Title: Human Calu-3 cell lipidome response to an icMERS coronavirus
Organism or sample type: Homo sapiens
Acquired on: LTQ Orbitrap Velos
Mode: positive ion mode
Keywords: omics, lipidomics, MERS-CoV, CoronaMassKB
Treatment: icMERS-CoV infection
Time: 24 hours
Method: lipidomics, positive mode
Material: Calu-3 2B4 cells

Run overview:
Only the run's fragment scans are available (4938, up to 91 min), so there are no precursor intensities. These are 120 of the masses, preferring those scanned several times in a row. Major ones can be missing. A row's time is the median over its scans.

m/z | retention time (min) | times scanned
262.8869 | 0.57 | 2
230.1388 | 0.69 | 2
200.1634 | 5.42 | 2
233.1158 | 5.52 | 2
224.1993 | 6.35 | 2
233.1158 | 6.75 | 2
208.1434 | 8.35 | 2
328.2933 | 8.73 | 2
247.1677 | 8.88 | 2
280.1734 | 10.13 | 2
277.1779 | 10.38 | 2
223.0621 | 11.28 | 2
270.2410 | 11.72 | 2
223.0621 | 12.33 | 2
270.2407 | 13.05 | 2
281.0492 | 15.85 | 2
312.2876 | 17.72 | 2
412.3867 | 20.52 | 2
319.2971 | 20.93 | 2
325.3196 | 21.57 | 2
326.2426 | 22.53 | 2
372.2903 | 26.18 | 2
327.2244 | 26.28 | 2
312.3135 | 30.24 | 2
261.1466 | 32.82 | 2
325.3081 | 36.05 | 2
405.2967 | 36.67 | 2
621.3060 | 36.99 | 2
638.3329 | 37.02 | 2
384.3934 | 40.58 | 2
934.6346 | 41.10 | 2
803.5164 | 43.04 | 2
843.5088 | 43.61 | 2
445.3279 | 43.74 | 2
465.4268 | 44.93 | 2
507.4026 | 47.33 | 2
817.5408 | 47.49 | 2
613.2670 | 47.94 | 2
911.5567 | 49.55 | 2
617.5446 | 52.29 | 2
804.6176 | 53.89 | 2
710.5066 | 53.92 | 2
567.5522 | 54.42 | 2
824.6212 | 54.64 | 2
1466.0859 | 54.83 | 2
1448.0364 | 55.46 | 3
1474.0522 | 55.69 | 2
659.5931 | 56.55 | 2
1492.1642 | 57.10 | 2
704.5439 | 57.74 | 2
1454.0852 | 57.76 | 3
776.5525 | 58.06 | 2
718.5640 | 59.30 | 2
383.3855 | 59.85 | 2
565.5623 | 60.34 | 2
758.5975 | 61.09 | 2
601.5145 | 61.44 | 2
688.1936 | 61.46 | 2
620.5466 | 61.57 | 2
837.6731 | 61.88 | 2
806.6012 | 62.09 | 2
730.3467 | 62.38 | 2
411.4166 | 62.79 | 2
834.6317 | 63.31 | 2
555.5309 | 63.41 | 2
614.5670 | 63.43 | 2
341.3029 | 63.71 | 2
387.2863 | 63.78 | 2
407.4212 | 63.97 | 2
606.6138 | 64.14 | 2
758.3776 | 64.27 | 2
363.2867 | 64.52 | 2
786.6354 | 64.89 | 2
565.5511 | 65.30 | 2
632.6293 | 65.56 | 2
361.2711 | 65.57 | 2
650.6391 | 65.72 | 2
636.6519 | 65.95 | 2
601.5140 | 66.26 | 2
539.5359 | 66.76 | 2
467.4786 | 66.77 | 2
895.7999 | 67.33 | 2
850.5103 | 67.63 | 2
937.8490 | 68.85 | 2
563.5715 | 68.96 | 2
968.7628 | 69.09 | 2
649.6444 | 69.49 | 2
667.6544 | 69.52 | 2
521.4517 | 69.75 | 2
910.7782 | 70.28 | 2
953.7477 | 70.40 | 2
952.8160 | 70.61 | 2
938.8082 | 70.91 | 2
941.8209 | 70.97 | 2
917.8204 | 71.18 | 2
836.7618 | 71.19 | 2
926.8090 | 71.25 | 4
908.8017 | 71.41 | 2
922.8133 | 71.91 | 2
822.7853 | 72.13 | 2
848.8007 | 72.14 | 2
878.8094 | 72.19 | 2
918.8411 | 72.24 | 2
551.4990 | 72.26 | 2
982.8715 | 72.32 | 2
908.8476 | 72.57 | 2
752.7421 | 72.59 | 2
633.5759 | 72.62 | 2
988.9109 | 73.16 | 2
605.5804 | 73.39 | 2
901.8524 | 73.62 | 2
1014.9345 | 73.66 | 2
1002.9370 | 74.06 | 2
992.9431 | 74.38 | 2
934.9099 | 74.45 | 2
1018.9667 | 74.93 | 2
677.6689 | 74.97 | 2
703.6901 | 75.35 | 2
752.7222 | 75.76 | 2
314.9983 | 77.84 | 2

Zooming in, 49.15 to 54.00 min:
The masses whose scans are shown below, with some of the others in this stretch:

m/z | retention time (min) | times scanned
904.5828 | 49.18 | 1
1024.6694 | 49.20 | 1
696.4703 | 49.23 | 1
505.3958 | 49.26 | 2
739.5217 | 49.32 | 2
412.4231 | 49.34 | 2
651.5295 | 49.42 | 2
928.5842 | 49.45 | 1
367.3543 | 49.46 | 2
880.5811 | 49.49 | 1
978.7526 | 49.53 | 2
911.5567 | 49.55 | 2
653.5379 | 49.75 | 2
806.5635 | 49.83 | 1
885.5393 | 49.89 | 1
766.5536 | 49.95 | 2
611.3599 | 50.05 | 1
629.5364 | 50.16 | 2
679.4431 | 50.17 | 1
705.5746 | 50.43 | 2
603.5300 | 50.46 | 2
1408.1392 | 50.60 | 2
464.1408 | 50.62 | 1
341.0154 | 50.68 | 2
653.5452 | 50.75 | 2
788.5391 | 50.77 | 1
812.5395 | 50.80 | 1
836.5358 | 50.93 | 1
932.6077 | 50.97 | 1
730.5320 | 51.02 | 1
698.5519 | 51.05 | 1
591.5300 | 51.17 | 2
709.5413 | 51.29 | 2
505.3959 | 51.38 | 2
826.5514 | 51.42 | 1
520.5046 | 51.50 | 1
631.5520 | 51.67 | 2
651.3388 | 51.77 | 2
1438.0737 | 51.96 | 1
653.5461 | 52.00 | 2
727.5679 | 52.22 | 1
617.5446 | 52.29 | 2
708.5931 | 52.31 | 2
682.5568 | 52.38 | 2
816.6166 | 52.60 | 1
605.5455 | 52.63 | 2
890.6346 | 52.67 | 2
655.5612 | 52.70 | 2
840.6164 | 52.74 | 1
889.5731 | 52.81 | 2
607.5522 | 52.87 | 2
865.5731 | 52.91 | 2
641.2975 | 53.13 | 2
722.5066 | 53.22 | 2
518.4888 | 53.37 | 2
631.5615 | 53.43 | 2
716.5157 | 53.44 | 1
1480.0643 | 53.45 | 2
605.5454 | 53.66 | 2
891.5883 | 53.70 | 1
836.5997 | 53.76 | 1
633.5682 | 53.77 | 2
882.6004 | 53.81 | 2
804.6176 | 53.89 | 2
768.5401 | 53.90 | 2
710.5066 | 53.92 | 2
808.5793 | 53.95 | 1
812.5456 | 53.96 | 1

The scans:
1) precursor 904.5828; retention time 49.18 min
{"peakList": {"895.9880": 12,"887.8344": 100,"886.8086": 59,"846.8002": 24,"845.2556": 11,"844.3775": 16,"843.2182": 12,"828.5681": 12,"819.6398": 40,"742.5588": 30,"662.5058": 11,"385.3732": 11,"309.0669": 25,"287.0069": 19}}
Tentative composition C47H87NO13P+.

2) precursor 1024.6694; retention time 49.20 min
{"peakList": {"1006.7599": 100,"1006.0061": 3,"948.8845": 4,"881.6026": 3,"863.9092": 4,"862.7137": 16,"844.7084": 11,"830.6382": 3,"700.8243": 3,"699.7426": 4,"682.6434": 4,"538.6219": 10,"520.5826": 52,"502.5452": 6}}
Tentative composition C52H98NO18+. A better scan would help confirm this. Much of the strong signal is not assigned to this ion.

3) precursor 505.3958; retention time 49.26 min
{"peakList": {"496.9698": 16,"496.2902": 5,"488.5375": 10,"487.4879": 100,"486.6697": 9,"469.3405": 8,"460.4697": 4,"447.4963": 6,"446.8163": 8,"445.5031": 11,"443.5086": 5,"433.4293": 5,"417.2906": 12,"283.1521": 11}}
Likely siloxane background ion. A better scan would help confirm this. Confidence 0.93.

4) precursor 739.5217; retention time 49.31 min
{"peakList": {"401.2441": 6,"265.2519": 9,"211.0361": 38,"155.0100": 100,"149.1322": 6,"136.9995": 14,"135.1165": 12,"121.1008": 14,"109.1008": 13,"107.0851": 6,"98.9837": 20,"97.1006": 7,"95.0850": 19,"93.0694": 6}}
Candidate ion formulas, none certain: C42H76O8P+ 0.67. If right, neutral C42H75O8P, [M+H]+. If C42H76O8P+: fragments: 401.2441 C21H38O5P+, 265.2519 C18H33O+, 211.0361 C6H12O6P+, 155.0100 C3H8O5P+, 149.1322 C11H17+, 136.9995 C3H6O4P+, 135.1165 C10H15+, 121.1008 C9H13+, 109.1008 C8H13+, 107.0851 C8H11+, 98.9837 H4O4P+, 97.1006 C7H13+, 95.0850 C7H11+, 93.0694 C7H9+. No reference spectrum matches.

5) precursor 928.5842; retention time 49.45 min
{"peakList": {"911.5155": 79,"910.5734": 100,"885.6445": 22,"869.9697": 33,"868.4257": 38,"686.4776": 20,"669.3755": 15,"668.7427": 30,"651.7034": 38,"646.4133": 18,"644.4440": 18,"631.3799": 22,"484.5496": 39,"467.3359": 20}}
Tentative composition C49H87NO13P+. A better scan would help confirm this.

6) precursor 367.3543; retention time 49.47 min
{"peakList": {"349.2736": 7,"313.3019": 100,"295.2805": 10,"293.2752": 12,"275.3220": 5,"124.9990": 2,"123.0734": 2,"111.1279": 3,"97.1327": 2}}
Tentative composition C24H47O2+. A better scan would help confirm this. Much of the strong signal is not assigned to this ion.

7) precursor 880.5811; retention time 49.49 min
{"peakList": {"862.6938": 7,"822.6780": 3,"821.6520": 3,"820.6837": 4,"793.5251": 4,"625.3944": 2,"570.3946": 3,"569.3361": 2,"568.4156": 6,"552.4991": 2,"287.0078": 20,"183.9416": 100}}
Tentative composition C45H87NO13P+. This ion alone may not settle the call.

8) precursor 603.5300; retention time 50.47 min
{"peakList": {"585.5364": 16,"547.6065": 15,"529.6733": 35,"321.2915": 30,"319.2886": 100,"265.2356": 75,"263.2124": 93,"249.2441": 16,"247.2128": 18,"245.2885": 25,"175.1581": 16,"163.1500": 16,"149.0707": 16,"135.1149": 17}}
Tentative composition C39H71O4+. A better scan would help confirm this.

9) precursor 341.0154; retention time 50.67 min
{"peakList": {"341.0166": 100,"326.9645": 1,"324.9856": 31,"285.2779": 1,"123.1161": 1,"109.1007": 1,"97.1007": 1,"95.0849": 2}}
Small ions: 95.0849 C7H11+. Candidate ion formulas, none certain: C14H14ClN2O2S2+ 0.48. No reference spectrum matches.

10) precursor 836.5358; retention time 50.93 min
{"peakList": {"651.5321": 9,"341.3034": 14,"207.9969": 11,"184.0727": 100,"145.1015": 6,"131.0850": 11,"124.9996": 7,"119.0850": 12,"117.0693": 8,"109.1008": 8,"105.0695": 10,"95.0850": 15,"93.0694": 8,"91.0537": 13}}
Likely formula C46H78NO10P ([M+H]+, ion C46H79NO10P+). Confidence 0.96.
Assigned peaks:
m/z 91.0537 C7H7+
m/z 93.0694 C7H9+
m/z 95.0850 C7H11+
m/z 105.0695 C8H9+
m/z 109.1008 C8H13+
m/z 117.0693 C9H9+
m/z 119.0850 C9H11+
m/z 124.9996 C2H6O4P+
m/z 131.0850 C10H11+
m/z 145.1015 C11H13+
m/z 184.0727 C5H15NO4P+
m/z 341.3034 C21H41O3+

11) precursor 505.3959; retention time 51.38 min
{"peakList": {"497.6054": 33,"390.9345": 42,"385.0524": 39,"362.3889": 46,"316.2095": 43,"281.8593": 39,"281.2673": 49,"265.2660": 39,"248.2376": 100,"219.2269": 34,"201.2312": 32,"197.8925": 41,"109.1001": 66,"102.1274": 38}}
Composition C30H53N2O4+; not identified further. A better scan would help confirm this.

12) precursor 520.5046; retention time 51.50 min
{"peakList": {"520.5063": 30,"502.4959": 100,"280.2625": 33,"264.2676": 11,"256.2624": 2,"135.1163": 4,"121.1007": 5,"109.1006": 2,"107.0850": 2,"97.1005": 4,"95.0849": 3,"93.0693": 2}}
Composition C34H66NO2+; not identified further. Confidence 0.97.
Assigned peaks:
m/z 121.1007 C9H13+
m/z 135.1163 C10H15+
m/z 264.2676 C18H34N+
m/z 280.2625 C18H34NO+
m/z 502.4959 C34H64NO+ (loss of H2O)
m/z 520.5063 C34H66NO2+ (precursor)

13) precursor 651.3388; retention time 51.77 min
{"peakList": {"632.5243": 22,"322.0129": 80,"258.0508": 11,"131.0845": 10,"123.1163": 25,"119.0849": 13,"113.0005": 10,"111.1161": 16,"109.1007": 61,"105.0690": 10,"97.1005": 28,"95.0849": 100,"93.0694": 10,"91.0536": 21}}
Small ions: 131.0845 C10H11+, 123.1163 C9H15+, 119.0849 C9H11+, 111.1161 C8H15+, 109.1007 C8H13+, 105.0690 C8H9+, 97.1005 C7H13+, 95.0849 C7H11+, 93.0694 C7H9+, 91.0536 C7H7+. Commonly read as 91.0536 (benzyl or tropylium), though other structures fit. Candidate ion formulas, none certain: C40H47N2O6+ 0.10. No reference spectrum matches.

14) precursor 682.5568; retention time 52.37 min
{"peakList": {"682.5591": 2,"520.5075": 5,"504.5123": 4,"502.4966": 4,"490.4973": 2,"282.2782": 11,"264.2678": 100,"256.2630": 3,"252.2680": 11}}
Probably HexCer 34:1;O2, C40H77NO8, as [M+H-H2O]+. Confidence 0.81.
Assigned peaks:
m/z 252.2680 C17H34N+
m/z 264.2678 C18H34N+
m/z 282.2782 C18H36NO+
m/z 504.5123 C34H66NO+
m/z 520.5075 C34H66NO2+
m/z 682.5591 C40H76NO7+ (precursor)

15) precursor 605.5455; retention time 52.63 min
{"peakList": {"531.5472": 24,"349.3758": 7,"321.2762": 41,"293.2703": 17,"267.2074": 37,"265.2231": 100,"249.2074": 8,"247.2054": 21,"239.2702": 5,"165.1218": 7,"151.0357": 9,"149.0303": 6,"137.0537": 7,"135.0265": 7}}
Composition C39H73O4+; not identified further. A better scan would help confirm this.

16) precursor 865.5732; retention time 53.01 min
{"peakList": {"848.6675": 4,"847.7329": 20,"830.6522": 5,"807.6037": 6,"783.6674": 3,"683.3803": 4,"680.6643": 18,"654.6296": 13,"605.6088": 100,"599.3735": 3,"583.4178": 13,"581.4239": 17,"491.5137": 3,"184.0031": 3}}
Tentative composition C45H86O13P+. This ion alone may not settle the call.

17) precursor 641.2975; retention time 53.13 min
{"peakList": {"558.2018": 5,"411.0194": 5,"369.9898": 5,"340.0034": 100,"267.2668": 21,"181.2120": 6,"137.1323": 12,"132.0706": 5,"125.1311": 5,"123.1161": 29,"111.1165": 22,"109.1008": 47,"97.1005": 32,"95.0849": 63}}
Small ions: 137.1323 C10H17+, 123.1161 C9H15+, 111.1165 C8H15+, 109.1008 C8H13+, 97.1005 C7H13+, 95.0849 C7H11+. No confident formula. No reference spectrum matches.

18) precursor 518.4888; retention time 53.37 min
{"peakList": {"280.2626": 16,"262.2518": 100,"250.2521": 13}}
Composition C34H64NO2+; not identified further. Confidence 1.00.
Assigned peaks:
m/z 250.2521 C17H32N+
m/z 262.2518 C18H32N+
m/z 280.2626 C18H34NO+

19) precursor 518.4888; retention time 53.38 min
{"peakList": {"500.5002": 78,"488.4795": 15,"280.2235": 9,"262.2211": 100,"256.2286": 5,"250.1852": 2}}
Composition C34H64NO2+; not identified further. A better scan would help confirm this. Much of the strong signal is not assigned to this ion.

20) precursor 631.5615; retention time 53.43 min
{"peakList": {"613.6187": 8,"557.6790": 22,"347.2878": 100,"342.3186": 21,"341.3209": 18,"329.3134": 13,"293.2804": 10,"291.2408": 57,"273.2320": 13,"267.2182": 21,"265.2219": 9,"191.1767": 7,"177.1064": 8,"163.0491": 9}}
Tentative composition C41H75O4+. Much of the strong signal is not assigned to this ion.

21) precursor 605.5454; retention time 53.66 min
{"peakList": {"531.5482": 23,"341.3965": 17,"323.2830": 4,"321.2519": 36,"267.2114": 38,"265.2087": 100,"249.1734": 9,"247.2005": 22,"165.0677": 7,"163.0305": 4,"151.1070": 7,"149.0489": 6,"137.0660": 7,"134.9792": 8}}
Tentative composition C39H73O4+. A better scan would help confirm this.

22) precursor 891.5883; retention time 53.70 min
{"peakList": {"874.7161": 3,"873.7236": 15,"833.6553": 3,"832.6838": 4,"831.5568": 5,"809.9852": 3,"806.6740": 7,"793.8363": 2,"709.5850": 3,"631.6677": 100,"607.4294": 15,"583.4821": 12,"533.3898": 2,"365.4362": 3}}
Tentative composition C47H88O13P+. This ion alone may not settle the call. Much of the strong signal is not assigned to this ion.

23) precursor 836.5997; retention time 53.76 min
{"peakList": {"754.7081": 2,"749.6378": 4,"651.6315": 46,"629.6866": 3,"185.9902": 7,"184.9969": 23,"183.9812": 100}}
Tentative composition C48H85NO8P+. The selected precursor is its M+2 isotope peak.

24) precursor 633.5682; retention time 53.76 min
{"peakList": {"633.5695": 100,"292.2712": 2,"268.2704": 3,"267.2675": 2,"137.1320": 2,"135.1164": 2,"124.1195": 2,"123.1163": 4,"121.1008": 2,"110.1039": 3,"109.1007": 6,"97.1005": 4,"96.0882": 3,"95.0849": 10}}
Small ions: 137.1320 C10H17+, 135.1164 C10H15+, 123.1163 C9H15+, 121.1008 C9H13+, 109.1007 C8H13+, 97.1005 C7H13+, 95.0849 C7H11+. No confident formula. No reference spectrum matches.

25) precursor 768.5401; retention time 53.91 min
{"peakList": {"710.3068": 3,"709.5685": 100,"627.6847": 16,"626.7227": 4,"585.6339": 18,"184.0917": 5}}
Tentative composition C43H77NO8P+. The selected precursor is its M+2 isotope peak.

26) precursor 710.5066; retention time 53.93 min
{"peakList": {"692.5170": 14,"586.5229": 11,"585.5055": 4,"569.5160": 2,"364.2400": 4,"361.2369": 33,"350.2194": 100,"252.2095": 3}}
Composition C40H73NO7P+; not identified further. Confidence 0.98. Class: Glycerophospholipids. A better scan would help confirm this.
Assigned peaks:
m/z 361.2369 C22H33O4+

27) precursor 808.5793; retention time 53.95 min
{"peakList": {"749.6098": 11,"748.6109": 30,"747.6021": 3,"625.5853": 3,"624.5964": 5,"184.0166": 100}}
Tentative composition C46H83NO8P+.

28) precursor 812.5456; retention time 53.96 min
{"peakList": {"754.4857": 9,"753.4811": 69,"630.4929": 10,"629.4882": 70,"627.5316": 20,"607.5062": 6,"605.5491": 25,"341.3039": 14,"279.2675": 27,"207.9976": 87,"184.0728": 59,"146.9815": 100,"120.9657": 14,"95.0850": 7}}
Small ions: 95.0850 C7H11+. No confident formula. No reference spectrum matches.

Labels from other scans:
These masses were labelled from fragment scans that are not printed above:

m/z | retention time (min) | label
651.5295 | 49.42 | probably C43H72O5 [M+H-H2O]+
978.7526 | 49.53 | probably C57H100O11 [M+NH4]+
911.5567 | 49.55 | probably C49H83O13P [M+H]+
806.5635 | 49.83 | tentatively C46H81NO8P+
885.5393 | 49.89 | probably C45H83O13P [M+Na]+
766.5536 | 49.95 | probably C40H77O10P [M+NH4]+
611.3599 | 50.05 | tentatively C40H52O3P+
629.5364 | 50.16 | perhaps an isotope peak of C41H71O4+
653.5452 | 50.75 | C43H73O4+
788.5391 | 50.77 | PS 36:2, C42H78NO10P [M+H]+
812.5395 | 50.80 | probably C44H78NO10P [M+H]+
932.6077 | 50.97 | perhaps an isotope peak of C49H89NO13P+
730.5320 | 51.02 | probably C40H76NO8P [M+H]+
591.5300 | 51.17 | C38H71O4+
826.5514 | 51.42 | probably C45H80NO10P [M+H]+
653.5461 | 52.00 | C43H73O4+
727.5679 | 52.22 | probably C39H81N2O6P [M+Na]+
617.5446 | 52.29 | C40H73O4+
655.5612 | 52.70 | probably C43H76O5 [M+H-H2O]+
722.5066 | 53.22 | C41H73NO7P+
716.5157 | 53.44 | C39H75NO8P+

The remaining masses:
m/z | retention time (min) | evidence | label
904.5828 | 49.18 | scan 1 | tentatively C47H87NO13P+
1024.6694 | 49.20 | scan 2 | tentatively C52H98NO18+ (the spectrum may be mixed)
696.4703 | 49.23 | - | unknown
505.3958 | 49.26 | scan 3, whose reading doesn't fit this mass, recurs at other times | unknown (perhaps background, or a peak's tail)
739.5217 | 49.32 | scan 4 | unknown
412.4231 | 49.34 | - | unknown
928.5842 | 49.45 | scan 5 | tentatively C49H87NO13P+
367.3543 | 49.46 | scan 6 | tentatively C24H47O2+ (the spectrum may be mixed)
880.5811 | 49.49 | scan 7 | tentatively C45H87NO13P+
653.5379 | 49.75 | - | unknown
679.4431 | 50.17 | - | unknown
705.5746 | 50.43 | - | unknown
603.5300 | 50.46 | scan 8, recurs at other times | tentatively C39H71O4+ (perhaps background, or a peak's tail)
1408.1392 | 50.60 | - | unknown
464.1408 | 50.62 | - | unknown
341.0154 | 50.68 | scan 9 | unknown
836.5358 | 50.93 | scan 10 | probably C46H78NO10P [M+H]+
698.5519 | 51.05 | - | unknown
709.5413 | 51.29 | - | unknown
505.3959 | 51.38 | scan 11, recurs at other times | probably C30H53N2O4+ (perhaps background, or a peak's tail)
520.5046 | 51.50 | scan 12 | C34H66NO2+
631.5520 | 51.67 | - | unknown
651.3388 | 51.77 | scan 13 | unknown
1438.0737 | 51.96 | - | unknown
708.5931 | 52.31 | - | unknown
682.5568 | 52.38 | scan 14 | likely HexCer 34:1;O2, C40H77NO8 [M+H-H2O]+
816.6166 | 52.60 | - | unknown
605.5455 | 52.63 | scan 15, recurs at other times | probably C39H73O4+ (perhaps background, or a peak's tail)
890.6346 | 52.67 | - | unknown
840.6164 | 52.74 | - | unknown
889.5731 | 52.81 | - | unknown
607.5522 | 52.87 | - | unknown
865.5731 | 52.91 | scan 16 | tentatively C45H86O13P+
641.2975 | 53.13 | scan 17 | unknown
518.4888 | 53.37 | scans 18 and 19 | C34H64NO2+
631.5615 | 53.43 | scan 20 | tentatively C41H75O4+ (the spectrum may be mixed)
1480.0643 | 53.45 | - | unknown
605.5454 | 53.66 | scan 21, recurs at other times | tentatively C39H73O4+ (perhaps background, or a peak's tail)
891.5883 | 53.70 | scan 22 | tentatively C47H88O13P+ (the spectrum may be mixed)
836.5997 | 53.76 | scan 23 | perhaps an isotope peak of C48H85NO8P+
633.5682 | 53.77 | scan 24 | unknown
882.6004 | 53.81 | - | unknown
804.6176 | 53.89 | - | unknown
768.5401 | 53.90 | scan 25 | perhaps an isotope peak of C43H77NO8P+
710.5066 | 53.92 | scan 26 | probably C40H73NO7P+
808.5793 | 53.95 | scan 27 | tentatively C46H83NO8P+
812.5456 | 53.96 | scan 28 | unknown